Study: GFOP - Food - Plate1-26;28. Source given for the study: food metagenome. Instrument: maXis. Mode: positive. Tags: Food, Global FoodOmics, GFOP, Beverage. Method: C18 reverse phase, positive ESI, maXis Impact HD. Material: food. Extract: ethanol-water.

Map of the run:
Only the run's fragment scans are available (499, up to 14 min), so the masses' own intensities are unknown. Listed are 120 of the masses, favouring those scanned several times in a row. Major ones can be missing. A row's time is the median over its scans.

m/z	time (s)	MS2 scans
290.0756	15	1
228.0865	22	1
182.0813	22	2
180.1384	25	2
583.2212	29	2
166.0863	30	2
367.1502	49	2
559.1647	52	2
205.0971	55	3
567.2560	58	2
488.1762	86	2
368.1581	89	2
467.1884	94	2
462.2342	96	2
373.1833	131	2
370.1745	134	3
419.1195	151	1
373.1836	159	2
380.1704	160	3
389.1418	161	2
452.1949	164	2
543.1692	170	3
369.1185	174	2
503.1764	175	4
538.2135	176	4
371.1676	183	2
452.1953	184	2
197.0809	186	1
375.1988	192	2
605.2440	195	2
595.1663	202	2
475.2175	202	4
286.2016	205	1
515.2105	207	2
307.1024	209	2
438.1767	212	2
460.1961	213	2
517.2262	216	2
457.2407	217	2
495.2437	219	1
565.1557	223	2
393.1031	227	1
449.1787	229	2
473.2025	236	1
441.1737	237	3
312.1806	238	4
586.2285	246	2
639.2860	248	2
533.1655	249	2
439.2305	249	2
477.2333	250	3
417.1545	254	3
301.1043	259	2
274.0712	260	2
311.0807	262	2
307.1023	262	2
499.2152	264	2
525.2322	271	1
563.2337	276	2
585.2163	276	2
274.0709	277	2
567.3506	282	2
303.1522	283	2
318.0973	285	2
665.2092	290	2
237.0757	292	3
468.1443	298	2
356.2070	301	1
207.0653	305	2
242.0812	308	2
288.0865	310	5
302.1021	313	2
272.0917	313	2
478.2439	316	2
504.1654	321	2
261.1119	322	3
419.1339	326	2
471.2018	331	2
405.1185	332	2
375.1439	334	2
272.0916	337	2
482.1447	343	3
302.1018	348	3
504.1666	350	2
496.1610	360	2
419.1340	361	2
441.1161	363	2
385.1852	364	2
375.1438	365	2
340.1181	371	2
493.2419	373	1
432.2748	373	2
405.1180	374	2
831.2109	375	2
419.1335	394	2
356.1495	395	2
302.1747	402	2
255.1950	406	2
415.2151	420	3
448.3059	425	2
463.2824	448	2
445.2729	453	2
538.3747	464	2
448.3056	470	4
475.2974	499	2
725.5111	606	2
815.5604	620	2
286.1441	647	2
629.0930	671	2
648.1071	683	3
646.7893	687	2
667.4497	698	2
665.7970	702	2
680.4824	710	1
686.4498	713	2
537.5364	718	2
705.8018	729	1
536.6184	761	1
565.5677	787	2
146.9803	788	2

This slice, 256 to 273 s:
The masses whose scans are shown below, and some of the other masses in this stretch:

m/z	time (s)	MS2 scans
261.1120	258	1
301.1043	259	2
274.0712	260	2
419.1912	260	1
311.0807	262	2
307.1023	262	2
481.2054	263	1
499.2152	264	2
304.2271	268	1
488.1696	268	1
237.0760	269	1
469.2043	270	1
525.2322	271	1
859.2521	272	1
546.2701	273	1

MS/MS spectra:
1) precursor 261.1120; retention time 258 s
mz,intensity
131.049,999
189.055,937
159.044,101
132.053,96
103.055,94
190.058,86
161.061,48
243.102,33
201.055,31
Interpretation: Likely formula C15H16O4 ([M+H]+, ion C15H17O4+). (p = 0.74). Class: Coumarins and derivatives.
Structure candidates, most likely first:
  Meranzin, COc1ccc2ccc(=O)oc2c1CC(O)C(C)(C)O as [M+H-H2O]+: 13%
  Isomeranzin, COc1ccc2ccc(=O)oc2c1CC(=O)C(C)C as [M+H]+: 9%
  Meranzin, COc1ccc2ccc(=O)oc2c1CC1OC1(C)C as [M+H]+: 8%
  something else: 70%
Assigned peaks:
  103.055 C8H7+
  131.049 C9H7O+
  159.044 C10H7O2+
  161.061 C10H9O2+
  189.055 C11H9O3+

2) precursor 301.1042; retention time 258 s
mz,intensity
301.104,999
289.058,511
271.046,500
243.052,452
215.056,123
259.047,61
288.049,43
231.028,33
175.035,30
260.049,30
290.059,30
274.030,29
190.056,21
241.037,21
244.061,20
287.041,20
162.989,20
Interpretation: Likely metal adduct ion. (p = 0.58)

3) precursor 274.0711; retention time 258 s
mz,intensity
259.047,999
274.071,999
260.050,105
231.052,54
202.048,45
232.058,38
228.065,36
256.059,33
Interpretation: Likely formula C14H11NO5 ([M+H]+, ion C14H12NO5+). (p = 0.98).
Assigned peaks:
  259.047 C13H9NO5+•
  274.071 precursor

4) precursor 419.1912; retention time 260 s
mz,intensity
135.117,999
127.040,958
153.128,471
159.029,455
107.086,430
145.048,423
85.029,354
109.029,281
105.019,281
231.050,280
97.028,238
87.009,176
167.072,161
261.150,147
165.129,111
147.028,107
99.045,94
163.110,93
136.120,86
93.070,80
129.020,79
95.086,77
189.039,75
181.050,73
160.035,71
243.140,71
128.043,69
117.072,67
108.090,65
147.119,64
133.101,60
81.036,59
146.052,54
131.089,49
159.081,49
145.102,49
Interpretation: Likely formula C19H30O10 ([M+H]+, ion C19H31O10+). (p = 0.73).
Structure candidates for C19H30O10 [M+H]+, most likely first:
  CC(C)C1=CC(OC2OC(COC(=O)CC(=O)O)C(O)C(O)C2O)C(C)(O)CC1: 10%
  CC(C)C1=C(OC2OC(COC(=O)CC(=O)O)C(O)C(O)C2O)CC(C)(O)CC1: 5%
  something else: 85%
Assigned peaks:
  85.029 C4H5O2+
  87.009 C3H3O3+
  93.070 C7H9+
  95.086 C7H11+
  97.028 C5H5O2+
  99.045 C5H7O2+
  105.019 C3H5O4+
  107.086 C8H11+
  109.029 C6H5O2+
  127.040 C6H7O3+
  133.101 C10H13+
  135.117 C10H15+
  145.102 C11H13+
  153.128 C10H17O+
  159.029 C6H7O5+
  159.081 C11H11O+
  181.050 C9H9O4+
  189.039 C7H9O6+
  231.050 C9H11O7+

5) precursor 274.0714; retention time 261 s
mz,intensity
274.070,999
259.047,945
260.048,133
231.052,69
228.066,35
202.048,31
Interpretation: Likely formula C14H11NO5 ([M+H]+, ion C14H12NO5+). (p = 0.98).
Assigned peaks:
  259.047 C13H9NO5+•
  274.070 precursor

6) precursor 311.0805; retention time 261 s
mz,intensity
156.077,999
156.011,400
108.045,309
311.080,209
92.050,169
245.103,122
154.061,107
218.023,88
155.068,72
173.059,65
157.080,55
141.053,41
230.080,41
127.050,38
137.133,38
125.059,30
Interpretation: [M+H]+ of C12H14N4O4S, probably Sulfadimethoxine, COc1cc(NS(=O)(=O)c2ccc(N)cc2)nc(OC)n1. (p = 0.79). Class: Benzene and substituted derivatives.
Structure candidates for C12H14N4O4S [M+H]+, most likely first:
  Sulfadimethoxine, COc1cc(NS(=O)(=O)c2ccc(N)cc2)nc(OC)n1: 79%
  sulphamoprine, COc1cc(OC)nc(NS(=O)(=O)c2ccc(N)cc2)n1: 9%
  Sulfadoxine, COc1ncnc(NS(=O)(=O)c2ccc(N)cc2)c1OC: 5%
  something else: 7%
Assigned peaks:
  92.050 C6H6N+ (*c1ccc(N)cc1)
  108.045 C6H6NO+
  154.061 C6H8N3O2+ (*Nc1cc(OC)nc(OC)n1)
  156.011 C6H6NO2S+ (*S(=O)(=O)c1ccc(N)cc1)
  156.077 C6H10N3O2+ (*Nc1cc(OC)nc(OC)n1)
  218.023 C6H8N3O4S+ (*S(=O)(=O)Nc1cc(OC)nc(OC)n1)
  245.103 C12H13N4O2+
  311.080 precursor

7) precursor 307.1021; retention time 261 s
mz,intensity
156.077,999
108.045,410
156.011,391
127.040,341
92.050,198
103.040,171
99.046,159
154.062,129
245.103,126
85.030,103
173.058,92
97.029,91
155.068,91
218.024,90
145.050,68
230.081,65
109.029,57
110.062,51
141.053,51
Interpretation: Composition C12H19O9+; not identified further. This scan alone may not settle the call.

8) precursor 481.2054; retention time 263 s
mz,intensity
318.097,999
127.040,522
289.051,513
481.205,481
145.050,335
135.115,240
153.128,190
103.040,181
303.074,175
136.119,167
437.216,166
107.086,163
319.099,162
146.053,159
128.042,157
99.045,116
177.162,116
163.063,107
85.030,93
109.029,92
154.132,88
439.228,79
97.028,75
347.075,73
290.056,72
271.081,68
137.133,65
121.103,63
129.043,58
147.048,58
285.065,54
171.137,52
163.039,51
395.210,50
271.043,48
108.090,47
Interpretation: Tentative composition C22H34NaO10+. This scan alone may not settle the call.

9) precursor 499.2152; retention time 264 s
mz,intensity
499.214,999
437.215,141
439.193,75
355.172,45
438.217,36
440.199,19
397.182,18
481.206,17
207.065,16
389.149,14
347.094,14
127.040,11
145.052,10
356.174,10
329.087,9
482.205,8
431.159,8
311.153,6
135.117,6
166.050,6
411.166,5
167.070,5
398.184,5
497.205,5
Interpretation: Likely formula C22H36O11 ([M+Na]+, ion C22H36NaO11+). (p = 0.97). Class: Saccharolipids.
Structure candidates for C22H36O11 [M+Na]+, most likely first:
  CC(O)(CC(=O)O)CC(=O)OCC1OC(OC2CC3C(O)CC2(C)C3(C)C)C(O)C(O)C1O: 21%
  something else: 79%
Assigned peaks:
  127.040 C6H7O3+
  135.117 C10H15+
  207.065 C11H11O4+
  329.087 C14H17O9+
  347.094 C12H20NaO10+
  355.172 C16H28NaO7+
  437.215 C21H34NaO8+
  439.193 C20H32NaO9+
  481.206 C22H34NaO10+
  499.214 precursor

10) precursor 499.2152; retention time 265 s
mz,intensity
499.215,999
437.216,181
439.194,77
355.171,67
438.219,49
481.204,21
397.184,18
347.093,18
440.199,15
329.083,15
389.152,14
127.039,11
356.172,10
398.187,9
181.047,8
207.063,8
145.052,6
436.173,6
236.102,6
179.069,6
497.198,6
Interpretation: Likely formula C22H36O11 ([M+Na]+, ion C22H36NaO11+). (p = 0.98). Class: Saccharolipids.
Structure candidates for C22H36O11 [M+Na]+, most likely first:
  CC(O)(CC(=O)O)CC(=O)OCC1OC(OC2CC3C(O)CC2(C)C3(C)C)C(O)C(O)C1O: 21%
  something else: 79%
Assigned peaks:
  127.039 C6H7O3+
  181.047 C7H10NaO4+
  207.063 C9H12NaO4+
  329.083 C12H18NaO9+
  397.184 C18H30NaO8+
  437.216 C21H34NaO8+
  439.194 C20H32NaO9+
  481.204 C22H34NaO10+
  499.215 precursor

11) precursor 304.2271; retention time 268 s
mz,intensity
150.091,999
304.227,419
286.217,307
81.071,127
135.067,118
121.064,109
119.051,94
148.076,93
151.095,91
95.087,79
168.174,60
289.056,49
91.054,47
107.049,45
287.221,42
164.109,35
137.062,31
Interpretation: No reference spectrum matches. Formula candidates: C19H30NO2+ 0.94. The first would be C19H29NO2 as [M+H]+. Assuming C19H30NO2+: peaks explained: 286.217 C19H28NO+, 168.174 C11H22N+, 150.091 C9H12NO+, 148.076 C9H10NO+, 121.064 C8H9O+, 107.049 C7H7O+, 91.054 C7H7+, 81.071 C6H9+. Mass differences fit H2O to 286.217.

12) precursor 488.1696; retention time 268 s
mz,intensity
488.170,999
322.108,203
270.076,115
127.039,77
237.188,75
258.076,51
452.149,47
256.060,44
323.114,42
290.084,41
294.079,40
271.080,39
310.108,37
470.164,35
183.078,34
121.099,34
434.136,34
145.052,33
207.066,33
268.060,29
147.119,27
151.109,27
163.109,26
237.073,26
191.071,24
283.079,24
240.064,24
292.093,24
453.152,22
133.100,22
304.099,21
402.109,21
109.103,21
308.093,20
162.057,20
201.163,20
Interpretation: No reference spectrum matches. Formula: undetermined. Mass differences fit 2 H2O to 452.149. Small ions: 127.039 C6H7O3+.

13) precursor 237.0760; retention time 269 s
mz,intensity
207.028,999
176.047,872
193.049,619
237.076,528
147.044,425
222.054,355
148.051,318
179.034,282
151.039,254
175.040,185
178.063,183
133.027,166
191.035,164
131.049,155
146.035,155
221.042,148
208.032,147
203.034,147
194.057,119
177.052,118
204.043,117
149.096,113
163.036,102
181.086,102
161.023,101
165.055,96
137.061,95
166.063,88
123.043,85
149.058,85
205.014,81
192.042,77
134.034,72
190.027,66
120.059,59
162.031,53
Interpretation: Likely formula C12H12O5 ([M+H]+, ion C12H13O5+). (p = 0.99).
Assigned peaks:
  123.043 C7H7O2+
  131.049 C9H7O+
  147.044 C9H7O2+
  148.051 C9H8O2+•
  149.096 C10H13O+
  151.039 C8H7O3+
  161.023 C9H5O3+
  165.055 C9H9O3+
  175.040 C10H7O3+
  176.047 C10H8O3+•
  178.063 C10H10O3+•
  179.034 C9H7O4+
  181.086 C10H13O3+
  191.035 C10H7O4+
  193.049 C10H9O4+
  194.057 C10H10O4+•
  203.034 C11H7O4+
  204.043 C11H8O4+•
  207.028 C10H7O5+
  237.076 precursor

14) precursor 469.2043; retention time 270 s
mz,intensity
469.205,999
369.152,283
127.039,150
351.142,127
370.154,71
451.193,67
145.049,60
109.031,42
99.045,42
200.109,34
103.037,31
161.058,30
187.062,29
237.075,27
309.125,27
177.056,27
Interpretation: Likely formula C21H34O10 ([M+Na]+, ion C21H34NaO10+). (p = 0.94).
Assigned peaks:
  99.045 C5H7O2+
  127.039 C6H7O3+
  145.049 C6H9O4+
  161.058 C8H10NaO2+
  237.075 C12H13O5+
  351.142 C16H24NaO7+
  369.152 C16H26NaO8+
  451.193 C21H32NaO9+
  469.205 precursor

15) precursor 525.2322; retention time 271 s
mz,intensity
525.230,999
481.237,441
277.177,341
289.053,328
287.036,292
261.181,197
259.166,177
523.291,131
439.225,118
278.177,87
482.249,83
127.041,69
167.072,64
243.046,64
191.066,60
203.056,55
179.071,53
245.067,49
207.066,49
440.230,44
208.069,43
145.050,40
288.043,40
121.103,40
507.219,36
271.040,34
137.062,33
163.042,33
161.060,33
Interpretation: Tentative composition C24H38NaO11+. This scan alone may not settle the call.

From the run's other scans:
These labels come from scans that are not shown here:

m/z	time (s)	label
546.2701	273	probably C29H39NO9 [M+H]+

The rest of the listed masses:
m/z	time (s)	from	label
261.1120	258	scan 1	probably C15H16O4 [M+H]+
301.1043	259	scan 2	probably a metal adduct ion
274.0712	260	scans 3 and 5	probably C14H11NO5 [M+H]+
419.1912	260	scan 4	probably C19H30O10 [M+H]+
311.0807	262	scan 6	likely Sulfadimethoxine, C12H14N4O4S [M+H]+, often an added standard
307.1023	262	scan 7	probably C12H19O9+
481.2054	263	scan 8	tentatively C22H34NaO10+
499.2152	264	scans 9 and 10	probably C22H36O11 [M+Na]+
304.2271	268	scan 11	unlabelled
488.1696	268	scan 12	unlabelled
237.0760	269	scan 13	probably C12H12O5 [M+H]+
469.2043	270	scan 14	probably C21H34O10 [M+Na]+
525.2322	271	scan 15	tentatively C24H38NaO11+
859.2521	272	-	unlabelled